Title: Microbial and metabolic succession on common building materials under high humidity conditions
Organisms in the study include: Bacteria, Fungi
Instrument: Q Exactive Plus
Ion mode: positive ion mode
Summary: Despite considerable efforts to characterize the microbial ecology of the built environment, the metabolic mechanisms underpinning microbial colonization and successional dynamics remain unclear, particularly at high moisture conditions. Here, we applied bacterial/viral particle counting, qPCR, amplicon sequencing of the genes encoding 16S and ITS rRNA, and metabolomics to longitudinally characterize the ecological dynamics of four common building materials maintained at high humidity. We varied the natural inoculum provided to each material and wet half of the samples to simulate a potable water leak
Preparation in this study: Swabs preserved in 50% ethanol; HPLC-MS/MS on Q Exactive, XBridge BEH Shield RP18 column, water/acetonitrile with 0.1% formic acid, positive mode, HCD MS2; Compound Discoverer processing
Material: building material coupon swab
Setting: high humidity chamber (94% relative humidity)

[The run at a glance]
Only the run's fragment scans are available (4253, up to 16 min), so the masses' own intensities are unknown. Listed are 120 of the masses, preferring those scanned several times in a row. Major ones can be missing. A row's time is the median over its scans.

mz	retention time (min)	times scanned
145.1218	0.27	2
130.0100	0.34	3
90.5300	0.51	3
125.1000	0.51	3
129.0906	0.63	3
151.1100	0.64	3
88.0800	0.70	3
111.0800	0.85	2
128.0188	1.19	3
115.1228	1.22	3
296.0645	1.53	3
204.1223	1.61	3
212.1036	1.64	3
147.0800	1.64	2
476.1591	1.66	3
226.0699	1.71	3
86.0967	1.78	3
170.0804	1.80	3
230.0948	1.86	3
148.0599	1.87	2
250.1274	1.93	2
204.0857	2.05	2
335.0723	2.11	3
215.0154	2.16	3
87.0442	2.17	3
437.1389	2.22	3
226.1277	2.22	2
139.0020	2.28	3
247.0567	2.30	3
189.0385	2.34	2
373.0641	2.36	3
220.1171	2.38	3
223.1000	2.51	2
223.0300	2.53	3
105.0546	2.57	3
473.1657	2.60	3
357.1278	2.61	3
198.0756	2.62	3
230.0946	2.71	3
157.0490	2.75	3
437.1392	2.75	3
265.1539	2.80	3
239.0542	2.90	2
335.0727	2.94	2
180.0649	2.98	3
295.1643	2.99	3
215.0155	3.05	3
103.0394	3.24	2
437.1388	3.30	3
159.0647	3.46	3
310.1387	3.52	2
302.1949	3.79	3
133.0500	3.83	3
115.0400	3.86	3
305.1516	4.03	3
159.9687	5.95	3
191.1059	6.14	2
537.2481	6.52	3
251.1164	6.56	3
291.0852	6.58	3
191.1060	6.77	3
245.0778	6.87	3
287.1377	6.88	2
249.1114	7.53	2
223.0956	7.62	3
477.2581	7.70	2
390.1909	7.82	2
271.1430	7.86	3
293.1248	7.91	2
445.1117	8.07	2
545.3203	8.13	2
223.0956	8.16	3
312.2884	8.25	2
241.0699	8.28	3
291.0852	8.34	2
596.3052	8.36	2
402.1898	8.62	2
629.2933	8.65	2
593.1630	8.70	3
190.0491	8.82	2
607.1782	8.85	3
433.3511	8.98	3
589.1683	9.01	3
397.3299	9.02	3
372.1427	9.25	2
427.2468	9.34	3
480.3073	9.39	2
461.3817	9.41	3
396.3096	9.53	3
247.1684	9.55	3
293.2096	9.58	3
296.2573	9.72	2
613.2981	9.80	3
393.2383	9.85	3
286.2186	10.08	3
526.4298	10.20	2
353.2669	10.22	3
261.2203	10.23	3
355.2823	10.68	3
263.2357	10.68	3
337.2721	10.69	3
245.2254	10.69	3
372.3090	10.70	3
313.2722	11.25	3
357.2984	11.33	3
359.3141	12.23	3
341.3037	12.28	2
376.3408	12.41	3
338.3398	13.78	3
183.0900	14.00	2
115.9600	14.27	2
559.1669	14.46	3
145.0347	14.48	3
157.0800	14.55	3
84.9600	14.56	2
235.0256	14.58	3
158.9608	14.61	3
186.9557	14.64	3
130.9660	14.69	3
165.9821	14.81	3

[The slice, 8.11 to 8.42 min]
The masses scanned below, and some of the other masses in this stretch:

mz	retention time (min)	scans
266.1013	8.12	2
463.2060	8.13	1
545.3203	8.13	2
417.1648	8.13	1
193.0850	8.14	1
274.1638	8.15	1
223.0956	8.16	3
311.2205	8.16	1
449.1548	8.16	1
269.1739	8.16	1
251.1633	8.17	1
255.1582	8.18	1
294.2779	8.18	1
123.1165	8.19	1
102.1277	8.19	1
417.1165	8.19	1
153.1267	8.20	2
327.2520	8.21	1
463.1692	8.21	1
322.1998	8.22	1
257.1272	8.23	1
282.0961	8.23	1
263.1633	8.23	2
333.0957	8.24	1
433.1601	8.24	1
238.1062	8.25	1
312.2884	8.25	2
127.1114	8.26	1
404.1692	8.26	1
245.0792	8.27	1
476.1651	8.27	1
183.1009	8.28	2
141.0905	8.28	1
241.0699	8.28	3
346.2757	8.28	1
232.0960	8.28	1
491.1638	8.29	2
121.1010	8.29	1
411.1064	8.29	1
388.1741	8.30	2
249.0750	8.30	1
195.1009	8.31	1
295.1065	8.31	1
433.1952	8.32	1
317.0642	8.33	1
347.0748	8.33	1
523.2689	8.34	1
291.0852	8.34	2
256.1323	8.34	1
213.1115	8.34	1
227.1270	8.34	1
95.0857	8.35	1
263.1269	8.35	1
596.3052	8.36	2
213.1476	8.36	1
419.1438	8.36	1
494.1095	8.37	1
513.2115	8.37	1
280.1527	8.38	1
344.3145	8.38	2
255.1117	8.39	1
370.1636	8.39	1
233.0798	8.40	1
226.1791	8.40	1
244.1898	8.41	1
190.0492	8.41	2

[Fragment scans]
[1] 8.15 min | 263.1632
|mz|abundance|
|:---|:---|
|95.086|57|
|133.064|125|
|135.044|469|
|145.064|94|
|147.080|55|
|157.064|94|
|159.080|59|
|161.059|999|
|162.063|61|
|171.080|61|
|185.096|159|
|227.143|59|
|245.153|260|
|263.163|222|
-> Ion formula C16H23O3+; adduct and structure open.
Peak formulas, by exact mass:
263.163 = C16H23O3+ (precursor)
245.153 = C16H21O2+ loss of H2O
227.143 = C16H19O+ loss of 2 H2O
185.096 = C13H13O+
161.059 = C10H9O2+
159.080 = C11H11O+
147.080 = C10H11O+
145.064 = C10H9O+
135.044 = C8H7O2+
133.064 = C9H9O+
95.086 = C7H11+

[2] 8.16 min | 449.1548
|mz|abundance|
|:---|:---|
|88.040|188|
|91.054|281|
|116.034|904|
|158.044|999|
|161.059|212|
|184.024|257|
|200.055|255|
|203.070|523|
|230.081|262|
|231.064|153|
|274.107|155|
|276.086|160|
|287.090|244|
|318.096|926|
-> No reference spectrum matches. Formula candidates: C21H25N2O9+, score 0.15. Small ions: 116.034 C4H6NO3+, 91.054 C7H7+, 88.040 C3H6NO2+. Possible markers: 91.054 (benzyl or tropylium).

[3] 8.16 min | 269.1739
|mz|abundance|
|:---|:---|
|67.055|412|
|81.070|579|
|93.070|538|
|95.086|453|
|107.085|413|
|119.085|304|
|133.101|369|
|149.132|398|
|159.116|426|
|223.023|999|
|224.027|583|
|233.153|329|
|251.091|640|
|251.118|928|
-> Ion formula probably C15H25O4+.
Peak formulas, by exact mass:
233.153 = C15H21O2+ loss of 2 H2O
159.116 = C12H15+
149.132 = C11H17+
133.101 = C10H13+
119.085 = C9H11+
107.085 = C8H11+
95.086 = C7H11+
93.070 = C7H9+
81.070 = C6H9+
67.055 = C5H7+

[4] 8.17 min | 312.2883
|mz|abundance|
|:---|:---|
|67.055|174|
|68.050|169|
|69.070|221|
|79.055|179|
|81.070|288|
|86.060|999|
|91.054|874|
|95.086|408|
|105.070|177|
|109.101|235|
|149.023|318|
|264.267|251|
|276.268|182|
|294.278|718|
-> A weak lead: SPB 19:2;O2, C19H37NO2, [M+H]+.
Peak formulas, by exact mass:
294.278 = C19H36NO+ loss of H2O
276.268 = C19H34N+ loss of 2 H2O
264.267 = C18H34N+ loss of CH4O2
109.101 = C8H13+
105.070 = C8H9+
95.086 = C7H11+
91.054 = C7H7+
86.060 = C4H8NO+
81.070 = C6H9+
79.055 = C6H7+
69.070 = C5H9+
68.050 = C4H6N+
67.055 = C5H7+

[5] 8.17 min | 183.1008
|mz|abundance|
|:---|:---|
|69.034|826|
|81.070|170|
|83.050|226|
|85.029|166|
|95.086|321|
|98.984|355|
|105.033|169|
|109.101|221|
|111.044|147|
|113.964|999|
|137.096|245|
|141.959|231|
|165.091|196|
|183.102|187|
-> C10H15O3+; most likely C10H14O3 as [M+H]+. No structure assigned.
Peak formulas, by exact mass:
183.102 = C10H15O3+ (precursor)
165.091 = C10H13O2+ loss of H2O
137.096 = C9H13O+ loss of CH2O2
111.044 = C6H7O2+ loss of C4H8O
109.101 = C8H13+ loss of C2H2O3
105.033 = C7H5O+
95.086 = C7H11+ loss of C3H4O3
85.029 = C4H5O2+ loss of C6H10O
83.050 = C5H7O+
81.070 = C6H9+
69.034 = C4H5O+

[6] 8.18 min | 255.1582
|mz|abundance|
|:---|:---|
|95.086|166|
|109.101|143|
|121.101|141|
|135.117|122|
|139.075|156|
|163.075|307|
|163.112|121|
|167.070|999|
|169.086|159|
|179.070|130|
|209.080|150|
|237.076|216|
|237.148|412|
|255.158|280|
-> Ion formula C14H23O4+; adduct and structure open.
Peak formulas, by exact mass:
255.158 = C14H23O4+ (precursor)
237.148 = C14H21O3+ loss of H2O
169.086 = C9H13O3+ loss of C5H10O
167.070 = C9H11O3+ loss of C5H12O
163.112 = C11H15O+ loss of C3H8O3
139.075 = C8H11O2+
135.117 = C10H15+
121.101 = C9H13+
109.101 = C8H13+
95.086 = C7H11+

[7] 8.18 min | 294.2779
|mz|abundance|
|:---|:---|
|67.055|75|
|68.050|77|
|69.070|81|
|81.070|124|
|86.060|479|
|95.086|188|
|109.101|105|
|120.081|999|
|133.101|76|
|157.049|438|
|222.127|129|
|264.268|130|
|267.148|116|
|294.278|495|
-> Comes out with scan 4, and the two masses fit one molecule, C19H37NO2, as [M+H]+ there and [M+H-H2O]+ here. That would make the ion C19H36NO+.
Peak formulas, by exact mass:
294.278 = C19H36NO+ (precursor)
264.268 = C18H34N+ loss of CH2O
133.101 = C10H13+
120.081 = C8H10N+
109.101 = C8H13+
95.086 = C7H11+
86.060 = C4H8NO+
81.070 = C6H9+
69.070 = C5H9+
68.050 = C4H6N+
67.055 = C5H7+

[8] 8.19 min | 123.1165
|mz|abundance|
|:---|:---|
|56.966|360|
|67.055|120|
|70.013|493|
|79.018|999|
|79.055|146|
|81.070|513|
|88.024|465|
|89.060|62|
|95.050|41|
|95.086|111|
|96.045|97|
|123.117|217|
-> Ion formula probably C9H15+. Much of the strong signal is not assigned to this ion.

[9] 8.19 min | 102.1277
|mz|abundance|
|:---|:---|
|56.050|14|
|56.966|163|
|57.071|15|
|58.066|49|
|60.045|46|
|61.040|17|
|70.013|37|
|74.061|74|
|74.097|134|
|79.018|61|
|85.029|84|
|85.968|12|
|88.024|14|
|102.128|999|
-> Ion formula probably C6H16N+.

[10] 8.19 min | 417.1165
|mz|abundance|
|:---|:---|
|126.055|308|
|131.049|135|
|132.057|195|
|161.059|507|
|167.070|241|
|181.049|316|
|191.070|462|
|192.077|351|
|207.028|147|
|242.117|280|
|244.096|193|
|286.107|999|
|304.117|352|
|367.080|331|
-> Ion formula C21H21O9+; adduct and structure open.
Peak formulas, by exact mass:
367.080 = C20H15O7+
207.028 = C10H7O5+
192.077 = C11H12O3+•
191.070 = C11H11O3+
181.049 = C9H9O4+
167.070 = C9H11O3+
161.059 = C10H9O2+
132.057 = C9H8O+•
131.049 = C9H7O+

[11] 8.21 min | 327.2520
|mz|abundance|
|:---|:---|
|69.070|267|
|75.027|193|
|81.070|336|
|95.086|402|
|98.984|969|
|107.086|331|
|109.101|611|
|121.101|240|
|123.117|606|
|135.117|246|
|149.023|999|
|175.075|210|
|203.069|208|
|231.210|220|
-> C19H35O4+; most likely C19H34O4 as [M+H]+. No structure assigned.
Peak formulas, by exact mass:
231.210 = C17H27+
135.117 = C10H15+
123.117 = C9H15+
121.101 = C9H13+
109.101 = C8H13+
107.086 = C8H11+
95.086 = C7H11+
81.070 = C6H9+
69.070 = C5H9+

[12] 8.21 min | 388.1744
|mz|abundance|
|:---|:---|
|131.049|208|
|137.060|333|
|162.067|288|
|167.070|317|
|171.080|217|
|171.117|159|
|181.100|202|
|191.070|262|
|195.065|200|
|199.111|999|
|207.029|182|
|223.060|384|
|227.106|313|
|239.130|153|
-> C21H26NO6+; most likely C21H25NO6 as [M+H]+. No structure assigned.
Peak formulas, by exact mass:
239.130 = C16H17NO+•
227.106 = C15H15O2+
223.060 = C11H11O5+
207.029 = C10H7O5+
199.111 = C14H15O+
195.065 = C10H11O4+
191.070 = C11H11O3+
171.117 = C13H15+
171.080 = C12H11O+
167.070 = C9H11O3+
162.067 = C10H10O2+•
137.060 = C8H9O2+
131.049 = C9H7O+

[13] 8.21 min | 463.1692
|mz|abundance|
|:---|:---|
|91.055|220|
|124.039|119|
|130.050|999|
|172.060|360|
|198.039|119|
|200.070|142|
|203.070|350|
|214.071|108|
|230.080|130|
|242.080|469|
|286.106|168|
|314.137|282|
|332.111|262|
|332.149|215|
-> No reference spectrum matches. Formula candidates: C22H27N2O9+, score 0.62. Top candidate: [M+H]+ of C22H26N2O9. Assuming C22H27N2O9+: fragments: 332.149 C18H22NO5+, 332.111 C17H18NO6+, 314.137 C18H20NO4+, 286.106 C16H16NO4+, 242.080 C14H12NO3+, 230.080 C13H12NO3+, 214.071 C9H12NO5+, 203.070 C12H11O3+, 200.070 C12H10NO2+, 198.039 C8H8NO5+, 172.060 C7H10NO4+, 130.050 C5H8NO3+, 124.039 C6H6NO2+, 91.055 C7H7+.

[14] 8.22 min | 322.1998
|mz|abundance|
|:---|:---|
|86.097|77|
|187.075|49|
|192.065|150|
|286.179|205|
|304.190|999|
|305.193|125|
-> Ion formula C18H28NO4+; adduct and structure open.
Peak formulas, by exact mass:
304.190 = C18H26NO3+ loss of H2O
286.179 = C18H24NO2+ loss of 2 H2O
192.065 = C10H10NO3+
86.097 = C5H12N+

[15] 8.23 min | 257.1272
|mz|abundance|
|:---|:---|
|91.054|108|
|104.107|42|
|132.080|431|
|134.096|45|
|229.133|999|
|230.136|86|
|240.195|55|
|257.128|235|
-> Ion formula C15H17N2O2+; adduct and structure open. Likely class: Carboxylic acids and derivatives.
Peak formulas, by exact mass:
257.128 = C15H17N2O2+ (precursor)
229.133 = C14H17N2O+ loss of CO
134.096 = C9H12N+
132.080 = C9H10N+
91.054 = C7H7+

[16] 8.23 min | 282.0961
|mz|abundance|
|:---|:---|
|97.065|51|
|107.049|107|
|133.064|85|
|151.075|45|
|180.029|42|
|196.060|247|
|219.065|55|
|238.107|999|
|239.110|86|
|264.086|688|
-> C13H16NO6+; most likely C13H15NO6 as [M+H]+. No structure assigned.
Peak formulas, by exact mass:
264.086 = C13H14NO5+ loss of H2O
238.107 = C12H16NO4+ loss of CO2
219.065 = C12H11O4+ loss of CH5NO2
196.060 = C9H10NO4+ loss of C4H6O2
180.029 = C8H6NO4+
151.075 = C9H11O2+
133.064 = C9H9O+
107.049 = C7H7O+
97.065 = C6H9O+

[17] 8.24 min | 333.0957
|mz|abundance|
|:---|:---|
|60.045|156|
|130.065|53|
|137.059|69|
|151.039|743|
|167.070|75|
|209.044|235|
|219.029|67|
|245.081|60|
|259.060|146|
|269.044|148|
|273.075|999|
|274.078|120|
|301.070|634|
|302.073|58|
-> C17H17O7+; most likely C17H16O7 as [M+H]+. No structure assigned.
Peak formulas, by exact mass:
301.070 = C16H13O6+ loss of CH4O
273.075 = C15H13O5+ loss of C2H4O2
269.044 = C15H9O5+
259.060 = C14H11O5+ loss of C3H6O2
245.081 = C14H13O4+ loss of C3H4O3
219.029 = C11H7O5+
209.044 = C10H9O5+
167.070 = C9H11O3+
151.039 = C8H7O3+
137.059 = C8H9O2+
Possible structures for C17H16O7 [M+H]+ (probability):
Dihydro-bisdechlorogeodin, COC(=O)C1CC(=O)C=C(OC)C12Oc1cc(C)cc(O)c1C2=O 0.17
COC(=O)C12Oc3cc(C)cc(O)c3C(=O)C1CC(=O)C=C2OC 0.05
not listed 0.78

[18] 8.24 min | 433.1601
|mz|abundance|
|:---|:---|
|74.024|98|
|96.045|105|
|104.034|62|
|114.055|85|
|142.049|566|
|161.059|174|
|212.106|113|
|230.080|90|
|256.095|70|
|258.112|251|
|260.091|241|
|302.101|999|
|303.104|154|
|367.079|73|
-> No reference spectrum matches. Formula: undetermined. Small ions: 142.049 C6H8NO3+, 114.055 C5H8NO2+, 104.034 C3H6NO3+, 96.045 C5H6NO+, 74.024 C2H4NO2+.

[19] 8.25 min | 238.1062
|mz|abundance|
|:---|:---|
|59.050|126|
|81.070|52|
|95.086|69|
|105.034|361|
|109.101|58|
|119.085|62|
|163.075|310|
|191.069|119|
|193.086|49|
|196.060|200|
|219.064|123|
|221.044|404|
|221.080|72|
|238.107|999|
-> Ion formula probably C12H16NO4+.
Peak formulas, by exact mass:
238.107 = C12H16NO4+ (precursor)
196.060 = C9H10NO4+ loss of C3H6
193.086 = C11H13O3+ loss of CH3NO
163.075 = C10H11O2+ loss of C2H5NO2
119.085 = C9H11+
109.101 = C8H13+
105.034 = C7H5O+
95.086 = C7H11+
81.070 = C6H9+
59.050 = C3H7O+

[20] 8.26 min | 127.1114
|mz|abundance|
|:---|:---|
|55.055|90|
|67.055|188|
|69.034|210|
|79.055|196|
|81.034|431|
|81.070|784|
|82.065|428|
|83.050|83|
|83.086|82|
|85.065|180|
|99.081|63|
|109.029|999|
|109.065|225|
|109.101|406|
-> C8H15O+; most likely C8H14O as [M+H]+. No structure assigned.

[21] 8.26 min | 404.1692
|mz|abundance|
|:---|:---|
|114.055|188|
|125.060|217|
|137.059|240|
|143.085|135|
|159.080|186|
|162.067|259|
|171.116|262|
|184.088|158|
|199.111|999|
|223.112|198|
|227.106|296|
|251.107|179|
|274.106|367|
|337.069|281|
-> C21H26NO7+; most likely C21H25NO7 as [M+H]+. No structure assigned.
Peak formulas, by exact mass:
251.107 = C17H15O2+
227.106 = C15H15O2+
223.112 = C16H15O+
199.111 = C14H15O+
184.088 = C13H12O+•
171.116 = C13H15+
162.067 = C10H10O2+•
159.080 = C11H11O+
143.085 = C11H11+
137.059 = C8H9O2+
125.060 = C7H9O2+
114.055 = C5H8NO2+

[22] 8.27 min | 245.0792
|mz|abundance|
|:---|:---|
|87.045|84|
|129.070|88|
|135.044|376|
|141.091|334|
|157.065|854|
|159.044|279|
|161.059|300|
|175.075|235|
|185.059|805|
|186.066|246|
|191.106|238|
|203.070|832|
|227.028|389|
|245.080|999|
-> Ion formula probably C14H13O4+.
Peak formulas, by exact mass:
245.080 = C14H13O4+ (precursor)
203.070 = C12H11O3+ loss of C2H2O
186.066 = C12H10O2+•
185.059 = C12H9O2+ loss of C2H4O2
175.075 = C11H11O2+ loss of C3H2O2
161.059 = C10H9O2+ loss of C4H4O2
159.044 = C10H7O2+ loss of C4H6O2
157.065 = C11H9O+ loss of C3H4O3
135.044 = C8H7O2+
129.070 = C10H9+
87.045 = C4H7O2+

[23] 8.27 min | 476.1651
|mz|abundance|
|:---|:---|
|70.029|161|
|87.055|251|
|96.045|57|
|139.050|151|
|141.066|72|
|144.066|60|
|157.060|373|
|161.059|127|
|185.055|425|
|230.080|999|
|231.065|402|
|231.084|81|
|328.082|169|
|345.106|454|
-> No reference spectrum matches. Formula candidates: C22H26N3O9+, score 0.16. Small ions: 157.060 C6H9N2O3+, 144.066 C6H10NO3+, 141.066 C6H9N2O2+, 139.050 C6H7N2O2+, 96.045 C5H6NO+, 87.055 C3H7N2O+, 70.029 C3H4NO+.

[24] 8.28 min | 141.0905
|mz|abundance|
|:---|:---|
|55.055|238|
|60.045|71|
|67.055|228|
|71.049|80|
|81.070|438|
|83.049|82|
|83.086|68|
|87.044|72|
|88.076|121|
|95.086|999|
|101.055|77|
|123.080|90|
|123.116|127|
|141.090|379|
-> C8H13O2+; most likely C8H12O2 as [M+H]+. No structure assigned.
Peak formulas, by exact mass:
141.090 = C8H13O2+ (precursor)
123.080 = C8H11O+ loss of H2O
95.086 = C7H11+ loss of CH2O2
87.044 = C4H7O2+ loss of C4H6
83.086 = C6H11+ loss of C2H2O2
83.049 = C5H7O+ loss of C3H6O
81.070 = C6H9+ loss of C2H4O2
71.049 = C4H7O+ loss of C4H6O
67.055 = C5H7+ loss of C3H6O2
55.055 = C4H7+ loss of C4H6O2

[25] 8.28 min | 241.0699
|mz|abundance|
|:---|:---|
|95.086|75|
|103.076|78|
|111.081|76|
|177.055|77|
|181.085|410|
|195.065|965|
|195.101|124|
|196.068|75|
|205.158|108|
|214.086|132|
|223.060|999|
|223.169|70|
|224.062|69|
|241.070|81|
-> C11H13O6+; most likely C11H12O6 as [M+H]+. No structure assigned.
Peak formulas, by exact mass:
241.070 = C11H13O6+ (precursor)
223.060 = C11H11O5+ loss of H2O
195.065 = C10H11O4+ loss of CH2O2
177.055 = C10H9O3+ loss of CH2O2 + H2O
111.081 = C7H11O+
95.086 = C7H11+

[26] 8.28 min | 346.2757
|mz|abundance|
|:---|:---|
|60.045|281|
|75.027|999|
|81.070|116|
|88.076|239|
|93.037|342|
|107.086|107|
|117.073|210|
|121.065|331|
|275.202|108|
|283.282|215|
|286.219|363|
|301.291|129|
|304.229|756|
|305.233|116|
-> Ion formula probably C19H40NO2S+.
Peak formulas, by exact mass:
304.229 = C16H34NO2S+ loss of C3H6
286.219 = C16H32NOS+ loss of C3H8O
121.065 = C8H9O+
117.073 = C6H13S+
107.086 = C8H11+
93.037 = C3H9OS+
88.076 = C4H10NO+
81.070 = C6H9+
75.027 = C3H7S+
60.045 = C2H6NO+

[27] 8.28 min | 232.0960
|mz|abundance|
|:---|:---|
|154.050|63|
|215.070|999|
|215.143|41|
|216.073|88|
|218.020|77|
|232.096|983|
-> Ion formula probably C13H14NO3+.
Peak formulas, by exact mass:
232.096 = C13H14NO3+ (precursor)
215.070 = C13H11O3+ loss of NH3
154.050 = C7H8NO3+ loss of C6H6

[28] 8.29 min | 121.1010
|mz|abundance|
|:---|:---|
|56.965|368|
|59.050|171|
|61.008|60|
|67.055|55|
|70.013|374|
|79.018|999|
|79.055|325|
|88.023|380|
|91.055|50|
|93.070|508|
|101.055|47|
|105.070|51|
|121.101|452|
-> Ion formula C9H13+; adduct and structure open. A better scan would help confirm this. Much of the strong signal is not assigned to this ion.

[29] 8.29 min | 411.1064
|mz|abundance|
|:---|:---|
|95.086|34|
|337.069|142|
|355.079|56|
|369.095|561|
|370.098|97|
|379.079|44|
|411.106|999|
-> C22H19O8+; most likely C22H18O8 as [M+H]+. No structure assigned.

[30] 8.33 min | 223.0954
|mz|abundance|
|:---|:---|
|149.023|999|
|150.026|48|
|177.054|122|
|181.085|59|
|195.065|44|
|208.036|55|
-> Likely Diethyl phthalate, CCOC(=O)c1ccccc1C(=O)OCC (C12H14O4, [M+H]+).
Peak formulas, by exact mass:
195.065 = C10H11O4+ loss of C2H4
181.085 = C10H13O3+ loss of C2H2O
177.054 = C10H9O3+ loss of C2H6O
149.023 = C8H5O3+ loss of C4H10O
Possible structures for C12H14O4 [M+H]+ (probability):
Diethyl phthalate, CCOC(=O)c1ccccc1C(=O)OCC 0.85
not listed 0.15

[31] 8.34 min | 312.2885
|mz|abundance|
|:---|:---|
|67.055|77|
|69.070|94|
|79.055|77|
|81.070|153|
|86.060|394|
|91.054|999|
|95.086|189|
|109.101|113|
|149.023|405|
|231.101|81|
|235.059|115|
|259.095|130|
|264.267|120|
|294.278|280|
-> A weak lead: SPB 19:2;O2, C19H37NO2, [M+H]+.
Peak formulas, by exact mass:
294.278 = C19H36NO+ loss of H2O
109.101 = C8H13+
95.086 = C7H11+
91.054 = C7H7+
86.060 = C4H8NO+
81.070 = C6H9+
79.055 = C6H7+
69.070 = C5H9+
67.055 = C5H7+

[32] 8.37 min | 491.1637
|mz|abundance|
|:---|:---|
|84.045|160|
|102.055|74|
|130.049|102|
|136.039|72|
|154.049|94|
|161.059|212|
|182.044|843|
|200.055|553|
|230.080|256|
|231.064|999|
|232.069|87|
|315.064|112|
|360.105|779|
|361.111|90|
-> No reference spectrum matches. Formula candidates: C23H27N2O10+, score 0.58. Assuming C23H27N2O10+: assigned ions: 315.064 C20H11O4+, 231.064 C13H11O4+, 230.080 C13H12NO3+, 200.055 C8H10NO5+, 182.044 C8H8NO4+, 161.059 C10H9O2+, 154.049 C7H8NO3+, 136.039 C7H6NO2+, 130.049 C5H8NO3+, 102.055 C4H8NO2+, 84.045 C4H6NO+.

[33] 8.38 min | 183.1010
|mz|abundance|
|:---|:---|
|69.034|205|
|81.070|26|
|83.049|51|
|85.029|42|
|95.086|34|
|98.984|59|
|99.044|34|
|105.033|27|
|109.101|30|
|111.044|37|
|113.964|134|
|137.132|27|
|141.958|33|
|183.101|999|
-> C10H15O3+; most likely C10H14O3 as [M+H]+. No structure assigned.
Peak formulas, by exact mass:
183.101 = C10H15O3+ (precursor)
111.044 = C6H7O2+ loss of C4H8O
109.101 = C8H13+ loss of C2H2O3
105.033 = C7H5O+
99.044 = C5H7O2+ loss of C5H8O
95.086 = C7H11+ loss of C3H4O3
85.029 = C4H5O2+ loss of C6H10O
83.049 = C5H7O+
81.070 = C6H9+
69.034 = C4H5O+

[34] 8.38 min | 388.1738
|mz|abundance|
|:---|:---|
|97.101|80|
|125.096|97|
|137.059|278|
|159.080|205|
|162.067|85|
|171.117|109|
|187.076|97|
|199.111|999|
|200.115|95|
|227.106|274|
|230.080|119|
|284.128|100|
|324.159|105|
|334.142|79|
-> Ion formula C21H26NO6+; adduct and structure open.
Peak formulas, by exact mass:
324.159 = C20H22NO3+ loss of CH2O2 + H2O
284.128 = C17H18NO3+
230.080 = C13H12NO3+
227.106 = C15H15O2+
199.111 = C14H15O+
187.076 = C12H11O2+
171.117 = C13H15+
159.080 = C11H11O+
137.059 = C8H9O2+
125.096 = C8H13O+
97.101 = C7H13+

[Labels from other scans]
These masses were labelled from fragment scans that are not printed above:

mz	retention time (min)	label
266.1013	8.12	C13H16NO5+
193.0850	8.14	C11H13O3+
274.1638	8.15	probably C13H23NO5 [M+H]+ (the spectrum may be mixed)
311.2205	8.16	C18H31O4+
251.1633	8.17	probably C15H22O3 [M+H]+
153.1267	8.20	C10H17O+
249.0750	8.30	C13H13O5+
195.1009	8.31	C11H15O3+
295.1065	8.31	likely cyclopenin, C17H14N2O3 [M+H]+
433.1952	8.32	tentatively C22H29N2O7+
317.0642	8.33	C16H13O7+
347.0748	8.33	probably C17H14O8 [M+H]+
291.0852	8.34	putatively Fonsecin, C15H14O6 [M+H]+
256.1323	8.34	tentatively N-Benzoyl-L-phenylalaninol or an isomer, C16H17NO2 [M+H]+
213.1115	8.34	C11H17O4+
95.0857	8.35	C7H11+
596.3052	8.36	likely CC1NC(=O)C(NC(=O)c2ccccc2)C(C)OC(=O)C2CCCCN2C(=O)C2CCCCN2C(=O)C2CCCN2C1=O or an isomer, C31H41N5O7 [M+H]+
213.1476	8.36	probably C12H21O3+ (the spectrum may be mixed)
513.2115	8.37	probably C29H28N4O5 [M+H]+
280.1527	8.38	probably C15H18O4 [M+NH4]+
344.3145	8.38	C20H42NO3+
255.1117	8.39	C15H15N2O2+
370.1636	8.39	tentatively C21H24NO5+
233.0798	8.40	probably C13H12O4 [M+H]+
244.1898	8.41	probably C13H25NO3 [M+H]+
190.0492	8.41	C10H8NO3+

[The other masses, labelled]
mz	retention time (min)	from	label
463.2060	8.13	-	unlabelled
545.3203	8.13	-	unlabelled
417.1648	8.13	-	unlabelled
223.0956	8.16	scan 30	likely Diethyl phthalate, C12H14O4 [M+H]+, usually a lab contaminant
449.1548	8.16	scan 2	unlabelled
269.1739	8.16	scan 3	tentatively C15H25O4+
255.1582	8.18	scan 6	C14H23O4+
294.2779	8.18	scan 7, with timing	probably [M+H-H2O]+ of the molecule that gives 312.2884 (tentatively SPB 19:2;O2)
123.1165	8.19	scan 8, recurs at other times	tentatively C9H15+ (the spectrum may be mixed) (perhaps background, or a peak's tail)
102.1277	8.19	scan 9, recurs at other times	tentatively C6H16N+ (perhaps background, or a peak's tail)
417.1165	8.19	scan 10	C21H21O9+
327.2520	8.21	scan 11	probably C19H34O4 [M+H]+
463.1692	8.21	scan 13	unlabelled
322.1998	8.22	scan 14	C18H28NO4+
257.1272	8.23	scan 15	C15H17N2O2+
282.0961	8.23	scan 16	probably C13H15NO6 [M+H]+
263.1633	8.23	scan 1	C16H23O3+
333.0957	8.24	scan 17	probably C17H16O7 [M+H]+
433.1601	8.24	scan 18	unlabelled
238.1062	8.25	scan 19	tentatively C12H16NO4+
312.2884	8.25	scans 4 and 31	tentatively SPB 19:2;O2, C19H37NO2 [M+H]+
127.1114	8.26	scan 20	probably C8H14O [M+H]+
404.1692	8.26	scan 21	probably C21H25NO7 [M+H]+
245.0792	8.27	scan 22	tentatively C14H13O4+
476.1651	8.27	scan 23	unlabelled
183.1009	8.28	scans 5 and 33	probably C10H14O3 [M+H]+
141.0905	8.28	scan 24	probably C8H12O2 [M+H]+
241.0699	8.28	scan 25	probably C11H12O6 [M+H]+
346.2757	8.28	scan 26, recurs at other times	tentatively C19H40NO2S+ (perhaps background, or a peak's tail)
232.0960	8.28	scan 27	tentatively C13H14NO3+
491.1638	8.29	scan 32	unlabelled
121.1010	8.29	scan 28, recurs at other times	probably C9H13+ (the spectrum may be mixed) (perhaps background, or a peak's tail)
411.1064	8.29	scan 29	probably C22H18O8 [M+H]+
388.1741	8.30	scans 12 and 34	probably C21H25NO6 [M+H]+
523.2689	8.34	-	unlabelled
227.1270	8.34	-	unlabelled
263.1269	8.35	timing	probably [M+H]+ of the molecule that gives 280.1527 (C15H18O4)
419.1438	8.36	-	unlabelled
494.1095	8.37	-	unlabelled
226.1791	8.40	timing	probably [M+H-H2O]+ of the molecule that gives 244.1898 (C13H25NO3)

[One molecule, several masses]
- At 8.25 min, 2 masses probably come from one molecule, tentatively SPB 19:2;O2 (C19H37NO2): 312.2884 [M+H]+ and 294.2779 [M+H-H2O]+.
- At 8.38 min, 2 masses probably come from one molecule, C15H18O4: 280.1527 [M+NH4]+ and 263.1269 [M+H]+.
- At 8.41 min, 2 masses probably come from one molecule, C13H25NO3: 244.1898 [M+H]+ and 226.1791 [M+H-H2O]+.